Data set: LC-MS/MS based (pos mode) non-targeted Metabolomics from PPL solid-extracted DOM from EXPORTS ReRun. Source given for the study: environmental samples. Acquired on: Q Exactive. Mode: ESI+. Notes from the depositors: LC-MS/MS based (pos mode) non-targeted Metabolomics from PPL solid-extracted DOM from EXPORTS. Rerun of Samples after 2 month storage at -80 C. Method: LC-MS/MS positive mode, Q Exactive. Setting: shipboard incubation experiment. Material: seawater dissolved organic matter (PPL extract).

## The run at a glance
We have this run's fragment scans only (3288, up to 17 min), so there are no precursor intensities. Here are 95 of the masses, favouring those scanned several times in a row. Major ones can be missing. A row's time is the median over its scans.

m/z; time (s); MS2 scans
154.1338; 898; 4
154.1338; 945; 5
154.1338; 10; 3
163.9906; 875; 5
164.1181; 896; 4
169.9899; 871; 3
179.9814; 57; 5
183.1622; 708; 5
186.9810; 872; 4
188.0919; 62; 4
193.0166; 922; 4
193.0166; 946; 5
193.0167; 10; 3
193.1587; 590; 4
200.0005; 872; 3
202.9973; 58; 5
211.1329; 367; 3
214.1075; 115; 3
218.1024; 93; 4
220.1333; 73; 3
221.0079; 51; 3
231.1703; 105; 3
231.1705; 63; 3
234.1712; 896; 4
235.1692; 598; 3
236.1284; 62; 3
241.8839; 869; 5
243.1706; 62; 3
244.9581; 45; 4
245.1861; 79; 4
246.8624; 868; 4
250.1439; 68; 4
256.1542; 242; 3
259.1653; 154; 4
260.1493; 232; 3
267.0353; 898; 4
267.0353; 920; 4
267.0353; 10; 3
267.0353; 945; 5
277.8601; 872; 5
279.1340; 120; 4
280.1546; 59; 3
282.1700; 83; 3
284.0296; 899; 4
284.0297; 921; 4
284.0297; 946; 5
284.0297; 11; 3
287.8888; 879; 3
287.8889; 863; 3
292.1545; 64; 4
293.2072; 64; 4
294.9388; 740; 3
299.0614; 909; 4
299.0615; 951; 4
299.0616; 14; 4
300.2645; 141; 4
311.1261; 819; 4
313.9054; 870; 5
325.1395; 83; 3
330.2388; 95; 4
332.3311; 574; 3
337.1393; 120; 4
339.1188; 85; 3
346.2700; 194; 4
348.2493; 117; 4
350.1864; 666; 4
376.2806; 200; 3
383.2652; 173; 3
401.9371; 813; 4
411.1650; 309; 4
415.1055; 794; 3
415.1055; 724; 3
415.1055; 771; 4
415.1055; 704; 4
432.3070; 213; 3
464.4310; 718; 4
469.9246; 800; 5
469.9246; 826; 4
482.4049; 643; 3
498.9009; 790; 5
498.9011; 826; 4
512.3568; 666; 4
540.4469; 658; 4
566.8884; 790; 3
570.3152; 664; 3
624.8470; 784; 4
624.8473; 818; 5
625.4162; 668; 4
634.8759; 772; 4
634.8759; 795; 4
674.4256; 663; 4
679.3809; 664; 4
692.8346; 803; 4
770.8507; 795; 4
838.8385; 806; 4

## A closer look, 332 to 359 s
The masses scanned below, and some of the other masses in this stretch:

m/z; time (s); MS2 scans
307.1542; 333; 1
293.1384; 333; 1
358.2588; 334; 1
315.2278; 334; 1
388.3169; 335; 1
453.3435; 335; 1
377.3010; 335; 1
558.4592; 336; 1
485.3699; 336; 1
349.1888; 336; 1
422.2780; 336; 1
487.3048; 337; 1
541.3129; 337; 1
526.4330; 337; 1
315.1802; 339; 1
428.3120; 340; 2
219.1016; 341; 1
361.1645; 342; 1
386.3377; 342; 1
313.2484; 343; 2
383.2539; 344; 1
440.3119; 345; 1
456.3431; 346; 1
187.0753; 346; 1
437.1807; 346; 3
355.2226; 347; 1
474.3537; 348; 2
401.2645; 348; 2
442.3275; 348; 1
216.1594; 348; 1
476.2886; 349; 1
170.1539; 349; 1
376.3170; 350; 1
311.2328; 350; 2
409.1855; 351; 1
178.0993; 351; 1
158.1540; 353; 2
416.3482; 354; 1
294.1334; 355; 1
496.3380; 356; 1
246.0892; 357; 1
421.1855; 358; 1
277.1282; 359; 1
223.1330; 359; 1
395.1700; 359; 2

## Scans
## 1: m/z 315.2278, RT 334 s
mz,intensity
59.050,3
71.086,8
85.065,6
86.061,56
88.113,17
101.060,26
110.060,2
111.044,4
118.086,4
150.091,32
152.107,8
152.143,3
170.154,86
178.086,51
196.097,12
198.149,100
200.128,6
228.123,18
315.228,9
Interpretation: Ion formula C16H31N2O4+; adduct and structure open. Confidence 1.00.
Annotated peaks:
m/z 71.086 C5H11+
m/z 85.065 C5H9O+
m/z 86.061 C4H8NO+
m/z 88.113 C5H14N+
m/z 101.060 C5H9O2+
m/z 111.044 C6H7O2+
m/z 118.086 C5H12NO2+ (C11H19NO2 lost)
m/z 150.091 C9H12NO+
m/z 152.107 C9H14NO+ (C7H17NO3 lost)
m/z 170.154 C10H20NO+ (C6H11NO3 lost)
m/z 198.149 C11H20NO2+ (C5H11NO2 lost)
m/z 200.128 C10H18NO3+ (C6H13NO lost)
m/z 228.123 C11H18NO4+ (C5H13N lost)
m/z 315.228 precursor

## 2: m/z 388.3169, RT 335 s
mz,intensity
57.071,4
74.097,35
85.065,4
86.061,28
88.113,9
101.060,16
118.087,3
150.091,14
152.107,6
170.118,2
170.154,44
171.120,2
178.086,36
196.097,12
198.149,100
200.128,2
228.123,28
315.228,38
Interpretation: Tentative composition C20H42N3O4+. This ion alone may not settle the call. Confidence 0.89.
Annotated peaks:
m/z 74.097 C4H12N+
m/z 86.061 C4H8NO+
m/z 88.113 C5H14N+
m/z 101.060 C5H9O2+
m/z 150.091 C9H12NO+
m/z 152.107 C9H14NO+
m/z 170.154 C10H20NO+
m/z 178.086 C10H12NO2+
m/z 196.097 C10H14NO3+
m/z 198.149 C11H20NO2+ (C9H22N2O2 lost)
m/z 315.228 C16H31N2O4+ (C4H11N lost)

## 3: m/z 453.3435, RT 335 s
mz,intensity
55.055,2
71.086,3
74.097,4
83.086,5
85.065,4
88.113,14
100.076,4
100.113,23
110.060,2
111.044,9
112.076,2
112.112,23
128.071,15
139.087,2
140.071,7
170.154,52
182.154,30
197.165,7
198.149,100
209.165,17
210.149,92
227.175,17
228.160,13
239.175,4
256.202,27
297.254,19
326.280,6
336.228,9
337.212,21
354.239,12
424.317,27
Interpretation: C24H45N4O4+; most likely C24H44N4O4 as [M+H]+. No structure assigned. Confidence 0.97.
Annotated peaks:
m/z 74.097 C4H12N+
m/z 83.086 C6H11+
m/z 85.065 C5H9O+
m/z 88.113 C5H14N+
m/z 100.113 C6H14N+
m/z 111.044 C6H7O2+
m/z 112.112 C7H14N+
m/z 128.071 C6H10NO2+
m/z 140.071 C7H10NO2+
m/z 170.154 C10H20NO+
m/z 182.154 C11H20NO+
m/z 197.165 C11H21N2O+
m/z 198.149 C11H20NO2+
m/z 209.165 C12H21N2O+
m/z 210.149 C12H20NO2+
m/z 227.175 C12H23N2O2+
m/z 228.160 C12H22NO3+
m/z 239.175 C13H23N2O2+
m/z 256.202 C13H26N3O2+ (C11H19NO2 lost)
m/z 297.254 C17H33N2O2+ (C7H12N2O2 lost)
m/z 336.228 C18H30N3O3+ (C6H15NO lost)
m/z 337.212 C18H29N2O4+ (C6H16N2 lost)
m/z 354.239 C18H32N3O4+ (C6H13N lost)
m/z 424.317 C23H42N3O4+ (CH3N lost)

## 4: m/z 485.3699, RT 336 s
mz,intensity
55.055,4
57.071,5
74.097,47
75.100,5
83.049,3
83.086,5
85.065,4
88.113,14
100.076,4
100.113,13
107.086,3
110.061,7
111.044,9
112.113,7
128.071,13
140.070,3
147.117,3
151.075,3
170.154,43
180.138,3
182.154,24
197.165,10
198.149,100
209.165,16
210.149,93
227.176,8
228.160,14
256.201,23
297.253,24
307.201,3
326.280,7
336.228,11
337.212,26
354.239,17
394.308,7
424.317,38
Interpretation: Fragments with one fitting formula: 170.154 C10H20NO+, 128.071 C6H10NO2+, 112.113 C7H14N+, 111.044 C6H7O2+, 110.061 C6H8NO+, 100.113 C6H14N+, 88.113 C5H14N+, 83.086 C6H11+, 74.097 C4H12N+. Ranked ion formulas (unconfirmed): C25H49N4O5+ 0.35. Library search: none.

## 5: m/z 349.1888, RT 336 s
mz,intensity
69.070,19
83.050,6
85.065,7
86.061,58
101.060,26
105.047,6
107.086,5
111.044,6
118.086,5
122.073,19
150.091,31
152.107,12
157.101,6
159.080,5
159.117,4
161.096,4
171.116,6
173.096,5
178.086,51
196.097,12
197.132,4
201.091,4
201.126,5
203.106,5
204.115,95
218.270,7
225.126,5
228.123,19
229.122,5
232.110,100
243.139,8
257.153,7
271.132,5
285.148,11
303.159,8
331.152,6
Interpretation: Fragments with one fitting formula: 152.107 C9H14NO+, 150.091 C9H12NO+, 111.044 C6H7O2+, 107.086 C8H11+, 101.060 C5H9O2+, 86.061 C4H8NO+, 85.065 C5H9O+, 83.050 C5H7O+, 69.070 C5H9+. Formula: undetermined. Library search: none.

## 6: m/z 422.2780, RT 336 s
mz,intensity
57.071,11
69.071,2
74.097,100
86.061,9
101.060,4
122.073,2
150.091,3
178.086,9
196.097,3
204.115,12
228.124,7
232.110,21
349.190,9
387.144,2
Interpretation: Fragments with one fitting formula: 86.061 C4H8NO+, 74.097 C4H12N+, 57.071 C4H9+. Formula: undetermined. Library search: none.

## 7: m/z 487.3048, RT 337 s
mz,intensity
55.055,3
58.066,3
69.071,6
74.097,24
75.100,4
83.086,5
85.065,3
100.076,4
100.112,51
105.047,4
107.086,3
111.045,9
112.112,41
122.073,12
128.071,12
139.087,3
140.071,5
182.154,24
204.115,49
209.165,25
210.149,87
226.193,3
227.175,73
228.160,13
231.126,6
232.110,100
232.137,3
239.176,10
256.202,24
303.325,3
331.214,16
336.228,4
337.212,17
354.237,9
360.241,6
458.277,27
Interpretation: Fragments with one fitting formula: 140.071 C7H10NO2+, 128.071 C6H10NO2+, 112.112 C7H14N+, 111.045 C6H7O2+, 100.112 C6H14N+, 74.097 C4H12N+. Formula: undetermined. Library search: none.

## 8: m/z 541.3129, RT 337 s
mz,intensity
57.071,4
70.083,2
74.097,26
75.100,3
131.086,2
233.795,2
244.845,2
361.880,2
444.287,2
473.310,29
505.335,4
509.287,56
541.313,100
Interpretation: Fragments with one fitting formula: 74.097 C4H12N+, 57.071 C4H9+. Formula: undetermined. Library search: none.

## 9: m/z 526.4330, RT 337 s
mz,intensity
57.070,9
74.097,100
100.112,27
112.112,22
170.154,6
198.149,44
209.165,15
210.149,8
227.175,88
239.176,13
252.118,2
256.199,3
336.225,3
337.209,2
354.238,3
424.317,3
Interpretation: Fragments with one fitting formula: 170.154 C10H20NO+, 112.112 C7H14N+, 100.112 C6H14N+, 74.097 C4H12N+, 57.070 C4H9+. Formula: undetermined. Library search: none.

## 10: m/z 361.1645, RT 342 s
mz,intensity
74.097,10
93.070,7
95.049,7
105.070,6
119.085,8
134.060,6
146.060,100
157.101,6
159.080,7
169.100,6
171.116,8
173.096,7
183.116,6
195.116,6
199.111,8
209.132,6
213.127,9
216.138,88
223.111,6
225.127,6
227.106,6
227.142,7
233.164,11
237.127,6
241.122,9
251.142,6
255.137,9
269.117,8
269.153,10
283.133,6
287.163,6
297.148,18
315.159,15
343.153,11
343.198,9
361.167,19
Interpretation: C20H25O6+; most likely C20H24O6 as [M+H]+. No structure assigned. Much of the strong signal is not assigned to this ion.

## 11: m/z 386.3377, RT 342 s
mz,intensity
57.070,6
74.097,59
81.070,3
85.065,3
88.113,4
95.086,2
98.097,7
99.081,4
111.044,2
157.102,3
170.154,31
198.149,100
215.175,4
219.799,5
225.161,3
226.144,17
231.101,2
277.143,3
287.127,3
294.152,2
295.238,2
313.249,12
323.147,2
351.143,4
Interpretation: Ranked ion formulas (unconfirmed): C21H44N3O3+ 0.59. Top candidate: [M+H]+ of C21H43N3O3. Assuming C21H44N3O3+: assigned product ions: 313.249 C17H33N2O3+, 198.149 C11H20NO2+, 170.154 C10H20NO+, 98.097 C6H12N+, 88.113 C5H14N+, 74.097 C4H12N+, 57.070 C4H9+. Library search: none.

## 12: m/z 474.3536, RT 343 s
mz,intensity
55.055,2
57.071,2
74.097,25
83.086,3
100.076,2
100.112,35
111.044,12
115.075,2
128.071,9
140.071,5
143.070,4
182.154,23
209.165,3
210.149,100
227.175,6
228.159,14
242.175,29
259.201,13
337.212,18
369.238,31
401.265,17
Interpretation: Tentative composition C24H48N3O6+. This scan alone may not settle the call. Confidence 0.69.
Annotated peaks:
m/z 74.097 C4H12N+
m/z 100.112 C6H14N+
m/z 111.044 C6H7O2+
m/z 128.071 C6H10NO2+
m/z 140.071 C7H10NO2+
m/z 182.154 C11H20NO+
m/z 210.149 C12H20NO2+
m/z 227.175 C12H23N2O2+
m/z 228.159 C12H22NO3+
m/z 242.175 C13H24NO3+
m/z 259.201 C13H27N2O3+
m/z 401.265 C20H37N2O6+ (C4H11N lost)

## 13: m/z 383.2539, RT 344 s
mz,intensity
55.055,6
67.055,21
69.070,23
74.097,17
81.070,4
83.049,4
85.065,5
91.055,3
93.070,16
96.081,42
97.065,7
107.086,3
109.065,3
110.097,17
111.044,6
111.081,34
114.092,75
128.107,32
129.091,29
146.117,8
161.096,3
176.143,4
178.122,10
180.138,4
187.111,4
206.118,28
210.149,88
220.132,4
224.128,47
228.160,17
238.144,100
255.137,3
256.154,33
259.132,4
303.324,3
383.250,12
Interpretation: Tentative composition C20H35N2O5+. Confidence 0.52.
Annotated peaks:
m/z 55.055 C4H7+
m/z 67.055 C5H7+
m/z 69.070 C5H9+
m/z 74.097 C4H12N+
m/z 83.049 C5H7O+
m/z 85.065 C5H9O+
m/z 93.070 C7H9+
m/z 96.081 C6H10N+
m/z 97.065 C6H9O+
m/z 110.097 C7H12N+
m/z 111.044 C6H7O2+
m/z 111.081 C7H11O+
m/z 114.092 C6H12NO+
m/z 128.107 C7H14NO+
m/z 129.091 C7H13O2+
m/z 146.117 C7H16NO2+
m/z 178.122 C11H16NO+
m/z 180.138 C11H18NO+
m/z 206.118 C12H16NO2+ (C8H19NO3 lost)
m/z 210.149 C12H20NO2+ (C8H15NO3 lost)
m/z 224.128 C12H18NO3+ (C8H17NO2 lost)
m/z 228.160 C12H22NO3+ (C8H13NO2 lost)
m/z 238.144 C13H20NO3+ (C7H15NO2 lost)
m/z 256.154 C13H22NO4+ (C7H13NO lost)

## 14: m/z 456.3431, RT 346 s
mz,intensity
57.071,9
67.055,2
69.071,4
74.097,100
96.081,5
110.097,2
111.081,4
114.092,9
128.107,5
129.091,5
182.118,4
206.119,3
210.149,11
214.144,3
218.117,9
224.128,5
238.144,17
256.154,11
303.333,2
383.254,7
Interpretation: Tentative composition C24H46N3O5+. Confidence 0.54.
Annotated peaks:
m/z 57.071 C4H9+
m/z 69.071 C5H9+
m/z 74.097 C4H12N+
m/z 96.081 C6H10N+
m/z 111.081 C7H11O+
m/z 114.092 C6H12NO+
m/z 128.107 C7H14NO+
m/z 129.091 C7H13O2+
m/z 182.118 C10H16NO2+
m/z 210.149 C12H20NO2+
m/z 224.128 C12H18NO3+
m/z 238.144 C13H20NO3+
m/z 256.154 C13H22NO4+
m/z 383.254 C20H35N2O5+ (C4H11N lost)

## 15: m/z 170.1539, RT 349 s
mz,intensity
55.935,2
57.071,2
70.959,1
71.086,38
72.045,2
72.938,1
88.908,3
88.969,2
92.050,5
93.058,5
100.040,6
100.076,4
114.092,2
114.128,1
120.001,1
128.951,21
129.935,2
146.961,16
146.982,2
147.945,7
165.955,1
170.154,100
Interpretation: Ion formula C10H20NO+; adduct and structure open. Possibly formed in the source.

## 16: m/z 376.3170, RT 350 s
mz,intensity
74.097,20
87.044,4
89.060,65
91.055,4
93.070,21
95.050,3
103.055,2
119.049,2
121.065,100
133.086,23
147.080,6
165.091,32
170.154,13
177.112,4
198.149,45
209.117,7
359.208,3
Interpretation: Ranked ion formulas (unconfirmed): C19H42N3O4+ 0.54. Assuming C19H42N3O4+: assigned ions: 198.149 C11H20NO2+, 170.154 C10H20NO+, 165.091 C10H13O2+, 147.080 C10H11O+, 121.065 C8H9O+, 93.070 C7H9+, 91.055 C7H7+, 74.097 C4H12N+. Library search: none.

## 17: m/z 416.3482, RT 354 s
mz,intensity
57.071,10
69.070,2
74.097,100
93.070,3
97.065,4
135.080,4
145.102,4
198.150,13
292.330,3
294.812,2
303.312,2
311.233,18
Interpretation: Ranked ion formulas (unconfirmed): C22H46N3O4+ 0.56. Top candidate: [M+H]+ of C22H45N3O4. Assuming C22H46N3O4+: peaks explained: 198.150 C11H20NO2+, 97.065 C6H9O+, 74.097 C4H12N+, 57.071 C4H9+. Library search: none.

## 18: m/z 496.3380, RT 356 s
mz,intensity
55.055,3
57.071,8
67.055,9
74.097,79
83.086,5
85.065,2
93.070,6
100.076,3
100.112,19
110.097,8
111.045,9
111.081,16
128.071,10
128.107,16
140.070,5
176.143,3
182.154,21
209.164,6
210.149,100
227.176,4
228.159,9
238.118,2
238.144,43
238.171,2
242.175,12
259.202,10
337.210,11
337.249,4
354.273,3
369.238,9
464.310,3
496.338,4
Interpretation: Tentative composition C26H46N3O6+. This ion alone may not settle the call. Confidence 0.72.
Annotated peaks:
m/z 57.071 C4H9+
m/z 67.055 C5H7+
m/z 74.097 C4H12N+
m/z 83.086 C6H11+
m/z 93.070 C7H9+
m/z 100.112 C6H14N+
m/z 110.097 C7H12N+
m/z 111.045 C6H7O2+
m/z 111.081 C7H11O+
m/z 128.071 C6H10NO2+
m/z 128.107 C7H14NO+
m/z 140.070 C7H10NO2+
m/z 182.154 C11H20NO+
m/z 210.149 C12H20NO2+
m/z 238.144 C13H20NO3+
m/z 242.175 C13H24NO3+
m/z 259.202 C13H27N2O3+
m/z 369.238 C19H33N2O5+ (C7H13NO lost)
m/z 496.338 precursor

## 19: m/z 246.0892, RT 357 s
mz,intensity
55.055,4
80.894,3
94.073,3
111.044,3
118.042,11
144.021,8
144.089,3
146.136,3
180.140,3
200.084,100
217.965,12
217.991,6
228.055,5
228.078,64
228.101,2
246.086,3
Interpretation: Precursor loses H2O to 228.078, CH2O2 to 200.084. Ranked ion formulas (unconfirmed): C10H17NO4P+ 0.82; C11H17ClNO3+ 0.10. Top candidate: [M+H]+ of C10H16NO4P. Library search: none.

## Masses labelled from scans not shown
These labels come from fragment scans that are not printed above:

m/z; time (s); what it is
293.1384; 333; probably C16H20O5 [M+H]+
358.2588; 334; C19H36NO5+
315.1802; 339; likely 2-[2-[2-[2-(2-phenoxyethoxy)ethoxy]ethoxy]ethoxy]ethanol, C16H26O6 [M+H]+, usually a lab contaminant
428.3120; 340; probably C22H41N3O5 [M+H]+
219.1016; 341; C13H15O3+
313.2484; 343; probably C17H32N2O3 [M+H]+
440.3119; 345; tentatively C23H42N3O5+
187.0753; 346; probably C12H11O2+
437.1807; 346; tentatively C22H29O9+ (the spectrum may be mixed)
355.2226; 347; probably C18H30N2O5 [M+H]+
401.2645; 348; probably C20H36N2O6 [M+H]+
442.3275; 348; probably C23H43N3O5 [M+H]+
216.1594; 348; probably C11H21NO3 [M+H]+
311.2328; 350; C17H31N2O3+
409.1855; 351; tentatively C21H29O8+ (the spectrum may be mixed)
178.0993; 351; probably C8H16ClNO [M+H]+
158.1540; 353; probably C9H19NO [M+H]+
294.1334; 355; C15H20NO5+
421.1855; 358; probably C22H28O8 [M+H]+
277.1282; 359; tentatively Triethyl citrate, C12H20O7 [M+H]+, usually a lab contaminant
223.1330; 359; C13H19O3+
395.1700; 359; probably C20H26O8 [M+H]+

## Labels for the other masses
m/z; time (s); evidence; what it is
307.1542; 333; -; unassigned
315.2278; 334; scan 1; C16H31N2O4+
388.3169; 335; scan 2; tentatively C20H42N3O4+
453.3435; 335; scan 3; probably C24H44N4O4 [M+H]+
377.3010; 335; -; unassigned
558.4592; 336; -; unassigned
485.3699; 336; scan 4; unassigned
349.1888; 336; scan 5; unassigned
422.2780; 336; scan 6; unassigned
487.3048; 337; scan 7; unassigned
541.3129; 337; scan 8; unassigned
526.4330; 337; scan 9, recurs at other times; unassigned (perhaps background, or a peak's tail)
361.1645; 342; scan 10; probably C20H24O6 [M+H]+ (the spectrum may be mixed)
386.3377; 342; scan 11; unassigned
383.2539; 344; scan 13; tentatively C20H35N2O5+
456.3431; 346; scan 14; tentatively C24H46N3O5+
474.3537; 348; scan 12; tentatively C24H48N3O6+
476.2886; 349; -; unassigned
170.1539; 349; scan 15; probably C10H20NO+
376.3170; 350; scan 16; unassigned
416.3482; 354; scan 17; unassigned
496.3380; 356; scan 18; tentatively C26H46N3O6+
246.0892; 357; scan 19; unassigned